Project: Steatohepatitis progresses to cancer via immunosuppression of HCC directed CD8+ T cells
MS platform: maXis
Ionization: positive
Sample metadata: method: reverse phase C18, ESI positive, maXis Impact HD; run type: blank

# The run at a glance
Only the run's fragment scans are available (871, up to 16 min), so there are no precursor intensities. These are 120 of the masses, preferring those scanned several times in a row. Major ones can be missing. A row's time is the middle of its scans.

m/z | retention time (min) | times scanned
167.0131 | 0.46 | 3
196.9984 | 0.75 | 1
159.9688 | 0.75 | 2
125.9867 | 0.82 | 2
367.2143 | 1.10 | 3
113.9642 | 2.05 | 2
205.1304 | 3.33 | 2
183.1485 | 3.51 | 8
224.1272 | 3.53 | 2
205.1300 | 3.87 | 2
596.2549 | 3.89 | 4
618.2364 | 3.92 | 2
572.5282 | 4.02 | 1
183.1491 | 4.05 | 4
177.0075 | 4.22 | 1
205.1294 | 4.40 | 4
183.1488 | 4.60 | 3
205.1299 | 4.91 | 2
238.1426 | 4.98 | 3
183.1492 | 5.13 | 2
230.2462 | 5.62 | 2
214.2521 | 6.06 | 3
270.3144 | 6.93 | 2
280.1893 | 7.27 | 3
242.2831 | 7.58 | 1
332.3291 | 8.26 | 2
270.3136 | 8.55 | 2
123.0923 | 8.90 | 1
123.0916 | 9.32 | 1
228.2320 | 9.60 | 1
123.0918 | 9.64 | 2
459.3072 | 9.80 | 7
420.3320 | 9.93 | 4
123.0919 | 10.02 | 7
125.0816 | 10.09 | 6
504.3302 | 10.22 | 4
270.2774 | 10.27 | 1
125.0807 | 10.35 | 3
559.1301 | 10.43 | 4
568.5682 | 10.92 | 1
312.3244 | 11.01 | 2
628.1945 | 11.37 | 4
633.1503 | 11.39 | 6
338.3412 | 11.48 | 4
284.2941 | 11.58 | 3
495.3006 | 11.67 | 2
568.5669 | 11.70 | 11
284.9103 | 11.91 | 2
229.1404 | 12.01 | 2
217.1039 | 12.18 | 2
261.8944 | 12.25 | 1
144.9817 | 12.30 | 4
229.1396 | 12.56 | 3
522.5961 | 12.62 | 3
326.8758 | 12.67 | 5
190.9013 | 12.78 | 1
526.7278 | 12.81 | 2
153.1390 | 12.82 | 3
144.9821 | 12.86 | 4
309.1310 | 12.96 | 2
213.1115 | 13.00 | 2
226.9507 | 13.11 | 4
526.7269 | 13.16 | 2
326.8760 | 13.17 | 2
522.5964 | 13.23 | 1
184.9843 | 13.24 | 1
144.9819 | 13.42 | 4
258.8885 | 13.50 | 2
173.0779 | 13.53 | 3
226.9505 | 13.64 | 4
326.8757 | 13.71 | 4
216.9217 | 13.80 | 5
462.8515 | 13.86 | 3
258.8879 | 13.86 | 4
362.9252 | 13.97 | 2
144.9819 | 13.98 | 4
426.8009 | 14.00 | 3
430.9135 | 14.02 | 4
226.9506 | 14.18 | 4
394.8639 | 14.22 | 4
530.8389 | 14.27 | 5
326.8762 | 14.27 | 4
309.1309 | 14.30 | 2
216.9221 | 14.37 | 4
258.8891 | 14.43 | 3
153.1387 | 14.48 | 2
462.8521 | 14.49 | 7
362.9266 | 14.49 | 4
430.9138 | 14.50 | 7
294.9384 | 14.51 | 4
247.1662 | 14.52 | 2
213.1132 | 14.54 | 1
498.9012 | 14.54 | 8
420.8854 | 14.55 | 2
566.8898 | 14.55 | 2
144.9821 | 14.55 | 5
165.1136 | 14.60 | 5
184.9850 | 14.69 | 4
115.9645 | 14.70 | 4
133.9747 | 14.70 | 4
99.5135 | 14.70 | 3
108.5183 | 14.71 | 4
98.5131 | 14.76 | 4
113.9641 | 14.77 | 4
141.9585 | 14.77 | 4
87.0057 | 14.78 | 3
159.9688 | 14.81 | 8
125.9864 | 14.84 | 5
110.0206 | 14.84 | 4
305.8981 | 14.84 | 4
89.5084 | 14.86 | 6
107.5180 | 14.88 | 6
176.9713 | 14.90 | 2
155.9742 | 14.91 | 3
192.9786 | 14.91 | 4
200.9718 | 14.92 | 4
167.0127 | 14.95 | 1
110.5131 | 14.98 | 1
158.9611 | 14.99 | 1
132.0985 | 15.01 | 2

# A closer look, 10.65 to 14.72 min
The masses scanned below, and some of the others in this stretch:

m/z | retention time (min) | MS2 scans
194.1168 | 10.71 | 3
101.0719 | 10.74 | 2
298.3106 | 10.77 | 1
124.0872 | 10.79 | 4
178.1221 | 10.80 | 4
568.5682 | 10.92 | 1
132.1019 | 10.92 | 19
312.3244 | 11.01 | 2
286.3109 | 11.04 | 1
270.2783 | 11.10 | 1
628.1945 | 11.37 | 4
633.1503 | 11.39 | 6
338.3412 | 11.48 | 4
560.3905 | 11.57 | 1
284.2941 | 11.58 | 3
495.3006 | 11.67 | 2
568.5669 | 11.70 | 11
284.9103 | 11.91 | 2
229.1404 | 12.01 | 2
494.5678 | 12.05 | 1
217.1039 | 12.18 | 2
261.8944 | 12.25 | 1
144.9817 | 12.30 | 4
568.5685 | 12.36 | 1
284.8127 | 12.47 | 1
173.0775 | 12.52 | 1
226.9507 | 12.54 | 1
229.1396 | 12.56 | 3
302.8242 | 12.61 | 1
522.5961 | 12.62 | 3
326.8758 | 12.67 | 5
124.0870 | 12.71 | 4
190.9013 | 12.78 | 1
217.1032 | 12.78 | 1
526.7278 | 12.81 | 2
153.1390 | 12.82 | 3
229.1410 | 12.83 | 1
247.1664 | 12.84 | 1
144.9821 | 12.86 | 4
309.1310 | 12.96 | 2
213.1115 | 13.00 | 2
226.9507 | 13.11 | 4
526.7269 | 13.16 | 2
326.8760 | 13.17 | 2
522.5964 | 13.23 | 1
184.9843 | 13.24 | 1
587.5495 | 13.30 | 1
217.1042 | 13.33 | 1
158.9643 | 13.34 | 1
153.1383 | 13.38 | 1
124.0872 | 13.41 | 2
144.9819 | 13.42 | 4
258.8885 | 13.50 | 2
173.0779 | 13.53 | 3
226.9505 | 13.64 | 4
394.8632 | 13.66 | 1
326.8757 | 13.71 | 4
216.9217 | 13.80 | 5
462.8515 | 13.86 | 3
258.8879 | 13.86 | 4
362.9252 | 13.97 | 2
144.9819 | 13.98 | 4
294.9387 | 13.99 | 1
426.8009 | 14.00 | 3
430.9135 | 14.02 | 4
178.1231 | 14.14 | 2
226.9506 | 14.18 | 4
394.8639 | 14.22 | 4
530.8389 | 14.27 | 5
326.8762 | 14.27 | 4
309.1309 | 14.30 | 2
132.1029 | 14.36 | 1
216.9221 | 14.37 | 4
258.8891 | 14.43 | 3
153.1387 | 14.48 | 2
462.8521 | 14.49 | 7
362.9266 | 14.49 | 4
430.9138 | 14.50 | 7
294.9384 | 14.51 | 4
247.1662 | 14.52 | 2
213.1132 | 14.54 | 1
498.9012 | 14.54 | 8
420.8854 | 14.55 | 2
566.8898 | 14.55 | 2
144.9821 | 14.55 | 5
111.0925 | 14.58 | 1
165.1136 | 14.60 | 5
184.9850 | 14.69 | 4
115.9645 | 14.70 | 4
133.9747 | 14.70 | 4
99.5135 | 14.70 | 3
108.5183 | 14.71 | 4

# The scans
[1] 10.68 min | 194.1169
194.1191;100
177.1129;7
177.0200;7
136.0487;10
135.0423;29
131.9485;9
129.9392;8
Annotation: Ion formula C11H16NO2+; adduct and structure open. This scan alone may not settle the call. Confidence 0.98.
Structure candidates, most likely first:
(4-carboxyphenyl)methyl-trimethylazanium, C[N+](C)(C)Cc1ccc(C(=O)O)cc1 as [M]+ (0.13)
2-phenyl-2-(trimethylazaniumyl)acetate, C[N+](C)(C)C(C(=O)[O-])c1ccccc1 as [M+H]+ (0.03)
C[N+](C)(C)CC(=O)c1ccc(O)cc1 as [M]+ (in silico) (0.03)
other (0.81)
Assigned peaks:
135.0423 C8H7O2+
194.1191 precursor

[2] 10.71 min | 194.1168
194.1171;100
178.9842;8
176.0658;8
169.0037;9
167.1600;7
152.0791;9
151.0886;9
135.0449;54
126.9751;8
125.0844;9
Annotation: C11H16NO2+; most likely C11H15NO2 as [M+H]+. No structure assigned. This scan alone may not settle the call. Confidence 0.86.
Assigned peaks:
135.0449 C8H7O2+
194.1171 precursor

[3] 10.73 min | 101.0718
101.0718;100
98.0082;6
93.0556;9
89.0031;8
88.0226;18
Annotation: C4H9N2O+; most likely C4H8N2O as [M+H]+. No structure assigned.

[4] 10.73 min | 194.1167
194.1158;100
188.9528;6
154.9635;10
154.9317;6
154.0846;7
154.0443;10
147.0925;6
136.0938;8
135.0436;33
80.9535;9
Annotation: Ion formula C11H16NO2+; adduct and structure open. This scan alone may not settle the call.

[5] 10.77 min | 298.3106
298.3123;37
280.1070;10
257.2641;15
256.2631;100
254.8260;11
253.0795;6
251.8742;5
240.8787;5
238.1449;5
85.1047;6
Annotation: C19H40NO+; most likely C19H39NO as [M+H]+. No structure assigned. Confidence 0.71.
Structure candidates for C19H39NO [M+H]+, most likely first:
Hexadecanoic acid propylamide, CCCCCCCCCCCCCCCC(=O)NCCC (0.17)
Palmitoylisopropylamide, CCCCCCCCCCCCCCCC(=O)NC(C)C (0.05)
other (0.78)
Assigned peaks:
256.2631 C16H34NO+
298.3123 precursor

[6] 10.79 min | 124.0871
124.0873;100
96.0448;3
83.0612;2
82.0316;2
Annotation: Ion formula C6H10N3+; adduct and structure open. This scan alone may not settle the call.

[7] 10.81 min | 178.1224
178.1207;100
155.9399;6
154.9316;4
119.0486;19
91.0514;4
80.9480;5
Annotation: Ion formula C11H16NO+; adduct and structure open. Confidence 0.98.
Assigned peaks:
119.0486 C8H7O+
178.1207 precursor

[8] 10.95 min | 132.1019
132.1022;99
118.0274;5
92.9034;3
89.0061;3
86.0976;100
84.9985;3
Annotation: C6H14NO2+; most likely C6H13NO2 as [M+H]+. No structure assigned. Confidence 0.93. Likely class: Carboxylic acids and derivatives.
Structure candidates for C6H13NO2 [M+H]+, most likely first:
Isoleucine, CCC(C)C(N)C(=O)O (0.26)
Leucine, CC(C)CC(N)C(=O)O (0.05)
other (0.69)
Assigned peaks:
86.0976 C5H12N+
132.1022 precursor

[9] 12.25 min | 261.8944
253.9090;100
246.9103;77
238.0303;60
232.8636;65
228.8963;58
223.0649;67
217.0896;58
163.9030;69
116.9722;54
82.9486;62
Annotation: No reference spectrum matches. Formula: undetermined.

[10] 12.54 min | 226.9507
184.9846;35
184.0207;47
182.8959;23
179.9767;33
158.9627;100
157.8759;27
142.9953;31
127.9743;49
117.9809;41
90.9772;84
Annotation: Reads as salt cluster ion. This scan alone may not settle the call. Confidence 0.77.

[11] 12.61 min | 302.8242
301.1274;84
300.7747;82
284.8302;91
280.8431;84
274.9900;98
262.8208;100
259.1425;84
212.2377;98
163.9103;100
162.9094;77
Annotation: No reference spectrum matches. Formula: undetermined.

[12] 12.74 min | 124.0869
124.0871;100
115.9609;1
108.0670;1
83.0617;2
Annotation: Ion formula C6H10N3+; adduct and structure open. Confidence 0.92.
Assigned peaks:
83.0617 C4H7N2+
124.0871 precursor

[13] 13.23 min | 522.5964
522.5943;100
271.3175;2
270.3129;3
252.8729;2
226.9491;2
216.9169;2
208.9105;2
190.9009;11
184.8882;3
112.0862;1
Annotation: Tentative composition C36H76N+.

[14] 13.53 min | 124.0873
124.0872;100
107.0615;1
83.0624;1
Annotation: Ion formula C6H10N3+; adduct and structure open. Confidence 1.00.
Assigned peaks:
107.0615 C6H7N2+
124.0872 precursor

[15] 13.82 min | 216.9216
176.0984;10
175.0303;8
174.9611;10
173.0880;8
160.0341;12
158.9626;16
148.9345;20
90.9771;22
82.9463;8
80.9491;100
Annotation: Reads as salt cluster ion (C2O2ClF3Na3+). This scan alone may not settle the call. Confidence 0.95.

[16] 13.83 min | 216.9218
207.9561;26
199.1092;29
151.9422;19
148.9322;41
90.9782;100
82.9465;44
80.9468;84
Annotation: Reads as salt cluster ion (C2O2ClF3Na3+). This scan alone may not settle the call. Confidence 0.95.

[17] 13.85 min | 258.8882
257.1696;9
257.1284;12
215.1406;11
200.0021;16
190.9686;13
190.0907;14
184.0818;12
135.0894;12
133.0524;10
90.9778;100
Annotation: Reads as salt cluster ion (CH5O4Cl2Na3K+). This scan alone may not settle the call. Confidence 0.94.

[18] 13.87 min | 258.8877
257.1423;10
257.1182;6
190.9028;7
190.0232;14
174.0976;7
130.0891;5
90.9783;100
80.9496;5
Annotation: Reads as salt cluster ion (CH5O4Cl2Na3K+). This scan alone may not settle the call. Confidence 0.94.

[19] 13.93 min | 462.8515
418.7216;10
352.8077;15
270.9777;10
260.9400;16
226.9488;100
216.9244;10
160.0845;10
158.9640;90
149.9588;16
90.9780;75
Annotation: Reads as inorganic or metal-containing ion. Confidence 0.80.

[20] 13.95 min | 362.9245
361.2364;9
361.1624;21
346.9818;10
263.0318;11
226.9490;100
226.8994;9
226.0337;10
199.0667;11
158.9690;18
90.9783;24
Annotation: Reads as salt cluster ion. This scan alone may not settle the call. Confidence 0.76.

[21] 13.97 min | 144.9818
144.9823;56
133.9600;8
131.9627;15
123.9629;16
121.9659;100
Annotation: Reads as inorganic or metal-containing ion. Confidence 0.80.

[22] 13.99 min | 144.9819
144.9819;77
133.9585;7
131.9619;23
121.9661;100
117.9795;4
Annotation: Reads as inorganic or metal-containing ion. Confidence 0.80.

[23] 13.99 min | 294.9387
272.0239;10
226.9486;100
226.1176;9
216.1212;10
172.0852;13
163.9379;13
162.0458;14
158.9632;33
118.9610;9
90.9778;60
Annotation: Reads as salt cluster ion. Confidence 0.80.

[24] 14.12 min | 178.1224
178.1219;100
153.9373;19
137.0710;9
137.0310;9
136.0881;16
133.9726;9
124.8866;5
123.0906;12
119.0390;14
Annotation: Tentative composition C11H16NO+. This scan alone may not settle the call.

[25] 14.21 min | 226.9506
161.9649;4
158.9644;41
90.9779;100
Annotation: Reads as salt cluster ion. Confidence 0.97.

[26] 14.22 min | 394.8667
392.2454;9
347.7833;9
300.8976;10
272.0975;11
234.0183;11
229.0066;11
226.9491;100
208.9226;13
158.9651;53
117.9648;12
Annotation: Reads as inorganic or metal-containing ion. This scan alone may not settle the call. Confidence 0.78.

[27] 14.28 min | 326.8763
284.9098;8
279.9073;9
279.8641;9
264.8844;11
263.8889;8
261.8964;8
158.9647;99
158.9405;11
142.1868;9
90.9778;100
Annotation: Reads as inorganic or metal-containing ion. This scan alone may not settle the call. Confidence 0.68.

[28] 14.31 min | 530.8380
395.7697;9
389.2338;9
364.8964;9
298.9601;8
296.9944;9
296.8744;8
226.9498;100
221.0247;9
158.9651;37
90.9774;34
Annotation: Reads as inorganic or metal-containing ion. This scan alone may not settle the call. Confidence 0.70.

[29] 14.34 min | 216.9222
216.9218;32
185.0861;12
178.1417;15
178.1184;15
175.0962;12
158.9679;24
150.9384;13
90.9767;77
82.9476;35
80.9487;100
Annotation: Reads as salt cluster ion (C2O2ClF3Na3+). Confidence 0.97.

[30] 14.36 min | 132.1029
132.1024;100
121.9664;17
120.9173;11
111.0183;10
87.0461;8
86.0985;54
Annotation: Ion formula C6H14NO2+; adduct and structure open. This scan alone may not settle the call.

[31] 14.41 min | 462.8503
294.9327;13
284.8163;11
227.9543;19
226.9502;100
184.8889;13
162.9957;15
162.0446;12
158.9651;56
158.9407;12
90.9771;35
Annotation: Reads as inorganic or metal-containing ion. This scan alone may not settle the call. Confidence 0.77.

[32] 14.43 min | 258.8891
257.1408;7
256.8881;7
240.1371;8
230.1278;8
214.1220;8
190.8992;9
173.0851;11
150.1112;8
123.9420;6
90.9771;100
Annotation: Reads as salt cluster ion (CH5O4Cl2Na3K+). This scan alone may not settle the call. Confidence 0.94.

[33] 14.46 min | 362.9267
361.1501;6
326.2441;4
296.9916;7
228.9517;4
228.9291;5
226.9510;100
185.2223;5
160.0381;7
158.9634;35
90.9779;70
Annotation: Reads as salt cluster ion. Confidence 0.80.

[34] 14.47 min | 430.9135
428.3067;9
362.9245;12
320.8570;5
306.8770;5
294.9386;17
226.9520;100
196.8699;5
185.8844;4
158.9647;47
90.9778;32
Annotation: Reads as salt cluster ion. Confidence 0.80.

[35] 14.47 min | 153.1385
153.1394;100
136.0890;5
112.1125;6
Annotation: Tentative composition C9H17N2+. This scan alone may not settle the call. Confidence 0.86.
Assigned peaks:
112.1125 C7H14N+
153.1394 precursor

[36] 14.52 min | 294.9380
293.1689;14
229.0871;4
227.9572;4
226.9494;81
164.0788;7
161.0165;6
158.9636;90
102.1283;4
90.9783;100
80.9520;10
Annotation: Reads as salt cluster ion. Confidence 0.97.

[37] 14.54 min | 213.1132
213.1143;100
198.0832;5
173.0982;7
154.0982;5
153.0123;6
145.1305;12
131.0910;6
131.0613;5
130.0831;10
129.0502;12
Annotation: Tentative composition C12H13N4+. This scan alone may not settle the call.

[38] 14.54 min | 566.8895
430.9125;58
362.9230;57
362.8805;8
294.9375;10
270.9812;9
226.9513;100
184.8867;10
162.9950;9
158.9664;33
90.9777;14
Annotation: Reads as salt cluster ion. Confidence 0.80.

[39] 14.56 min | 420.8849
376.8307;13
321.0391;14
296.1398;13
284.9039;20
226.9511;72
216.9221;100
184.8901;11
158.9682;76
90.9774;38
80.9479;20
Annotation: Reads as inorganic or metal-containing ion. Confidence 0.80.

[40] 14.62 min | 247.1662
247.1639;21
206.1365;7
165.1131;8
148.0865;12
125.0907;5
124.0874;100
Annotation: Tentative composition C12H19N6+. This scan alone may not settle the call. Confidence 0.86.
Assigned peaks:
124.0874 C6H10N3+
148.0865 C8H10N3+
165.1131 C8H13N4+
247.1639 precursor

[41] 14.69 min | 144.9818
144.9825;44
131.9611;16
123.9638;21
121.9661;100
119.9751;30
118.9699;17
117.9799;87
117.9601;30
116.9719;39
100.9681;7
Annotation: Reads as inorganic or metal-containing ion. Confidence 0.80.

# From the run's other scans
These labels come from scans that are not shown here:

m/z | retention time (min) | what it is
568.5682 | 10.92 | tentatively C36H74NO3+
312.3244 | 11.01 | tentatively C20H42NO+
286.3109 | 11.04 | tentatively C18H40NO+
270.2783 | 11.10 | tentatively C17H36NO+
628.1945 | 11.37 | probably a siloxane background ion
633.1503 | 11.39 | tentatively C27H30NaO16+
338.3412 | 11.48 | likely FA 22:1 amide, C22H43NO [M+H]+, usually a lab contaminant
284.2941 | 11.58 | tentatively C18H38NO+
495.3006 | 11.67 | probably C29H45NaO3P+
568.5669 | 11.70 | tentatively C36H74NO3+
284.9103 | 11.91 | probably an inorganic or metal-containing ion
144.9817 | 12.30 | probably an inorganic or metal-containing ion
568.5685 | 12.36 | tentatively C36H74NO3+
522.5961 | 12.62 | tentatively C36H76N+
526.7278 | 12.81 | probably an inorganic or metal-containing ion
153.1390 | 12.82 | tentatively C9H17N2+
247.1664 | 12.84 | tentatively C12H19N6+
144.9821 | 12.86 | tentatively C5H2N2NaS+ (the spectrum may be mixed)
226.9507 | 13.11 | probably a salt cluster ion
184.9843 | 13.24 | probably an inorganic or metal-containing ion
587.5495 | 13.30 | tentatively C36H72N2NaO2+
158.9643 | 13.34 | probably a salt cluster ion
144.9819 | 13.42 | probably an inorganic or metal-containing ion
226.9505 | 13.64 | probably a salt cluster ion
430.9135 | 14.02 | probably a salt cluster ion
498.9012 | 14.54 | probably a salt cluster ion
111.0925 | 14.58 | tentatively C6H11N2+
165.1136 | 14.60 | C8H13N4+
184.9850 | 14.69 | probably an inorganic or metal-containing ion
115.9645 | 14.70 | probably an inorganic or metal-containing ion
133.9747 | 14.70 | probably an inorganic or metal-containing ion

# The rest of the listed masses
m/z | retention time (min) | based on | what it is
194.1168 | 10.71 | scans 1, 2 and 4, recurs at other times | probably C11H15NO2 [M+H]+ (perhaps background, or a peak's tail)
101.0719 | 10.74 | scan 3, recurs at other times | probably C4H8N2O [M+H]+ (perhaps background, or a peak's tail)
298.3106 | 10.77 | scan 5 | probably C19H39NO [M+H]+
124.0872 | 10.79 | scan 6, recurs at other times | probably C6H10N3+ (perhaps background, or a peak's tail)
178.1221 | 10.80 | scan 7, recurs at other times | C11H16NO+ (perhaps background, or a peak's tail)
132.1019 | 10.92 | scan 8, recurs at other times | probably C6H13NO2 [M+H]+ (perhaps background, or a peak's tail)
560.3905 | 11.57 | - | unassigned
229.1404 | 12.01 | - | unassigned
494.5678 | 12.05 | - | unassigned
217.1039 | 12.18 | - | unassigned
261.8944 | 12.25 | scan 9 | unassigned
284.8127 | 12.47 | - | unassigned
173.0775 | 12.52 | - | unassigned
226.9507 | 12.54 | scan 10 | probably a salt cluster ion
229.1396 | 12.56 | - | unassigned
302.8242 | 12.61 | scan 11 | unassigned
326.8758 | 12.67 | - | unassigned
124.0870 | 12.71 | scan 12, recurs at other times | C6H10N3+ (perhaps background, or a peak's tail)
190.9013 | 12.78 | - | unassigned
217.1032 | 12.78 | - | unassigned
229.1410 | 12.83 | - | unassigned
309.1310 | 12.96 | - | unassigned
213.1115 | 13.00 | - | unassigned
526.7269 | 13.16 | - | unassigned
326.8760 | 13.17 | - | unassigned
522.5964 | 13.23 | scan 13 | tentatively C36H76N+
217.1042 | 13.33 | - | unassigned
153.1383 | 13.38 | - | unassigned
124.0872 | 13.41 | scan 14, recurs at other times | C6H10N3+ (perhaps background, or a peak's tail)
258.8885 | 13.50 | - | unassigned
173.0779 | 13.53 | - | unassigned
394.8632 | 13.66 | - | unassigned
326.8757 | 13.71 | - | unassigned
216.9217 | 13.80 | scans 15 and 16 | probably a salt cluster ion
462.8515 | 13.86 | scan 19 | probably an inorganic or metal-containing ion
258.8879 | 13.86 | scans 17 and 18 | probably a salt cluster ion
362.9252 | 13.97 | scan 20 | probably a salt cluster ion
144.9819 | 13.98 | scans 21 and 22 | probably an inorganic or metal-containing ion
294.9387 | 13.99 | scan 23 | probably a salt cluster ion
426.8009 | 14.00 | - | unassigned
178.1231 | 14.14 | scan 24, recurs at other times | tentatively C11H16NO+ (perhaps background, or a peak's tail)
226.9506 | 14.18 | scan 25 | probably a salt cluster ion
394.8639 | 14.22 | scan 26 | probably an inorganic or metal-containing ion
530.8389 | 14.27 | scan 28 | probably an inorganic or metal-containing ion
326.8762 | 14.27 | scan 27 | probably an inorganic or metal-containing ion
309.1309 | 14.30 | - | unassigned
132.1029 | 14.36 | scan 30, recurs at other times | probably C6H14NO2+ (perhaps background, or a peak's tail)
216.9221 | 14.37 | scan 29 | probably a salt cluster ion
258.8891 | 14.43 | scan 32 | probably a salt cluster ion
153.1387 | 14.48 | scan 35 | tentatively C9H17N2+
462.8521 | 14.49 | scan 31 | probably an inorganic or metal-containing ion
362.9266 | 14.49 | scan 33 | probably a salt cluster ion
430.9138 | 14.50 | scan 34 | probably a salt cluster ion
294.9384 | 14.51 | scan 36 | probably a salt cluster ion
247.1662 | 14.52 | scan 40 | tentatively C12H19N6+
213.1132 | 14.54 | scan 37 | tentatively C12H13N4+
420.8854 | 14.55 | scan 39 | probably an inorganic or metal-containing ion
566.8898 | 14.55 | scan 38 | probably a salt cluster ion
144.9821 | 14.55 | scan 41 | probably an inorganic or metal-containing ion
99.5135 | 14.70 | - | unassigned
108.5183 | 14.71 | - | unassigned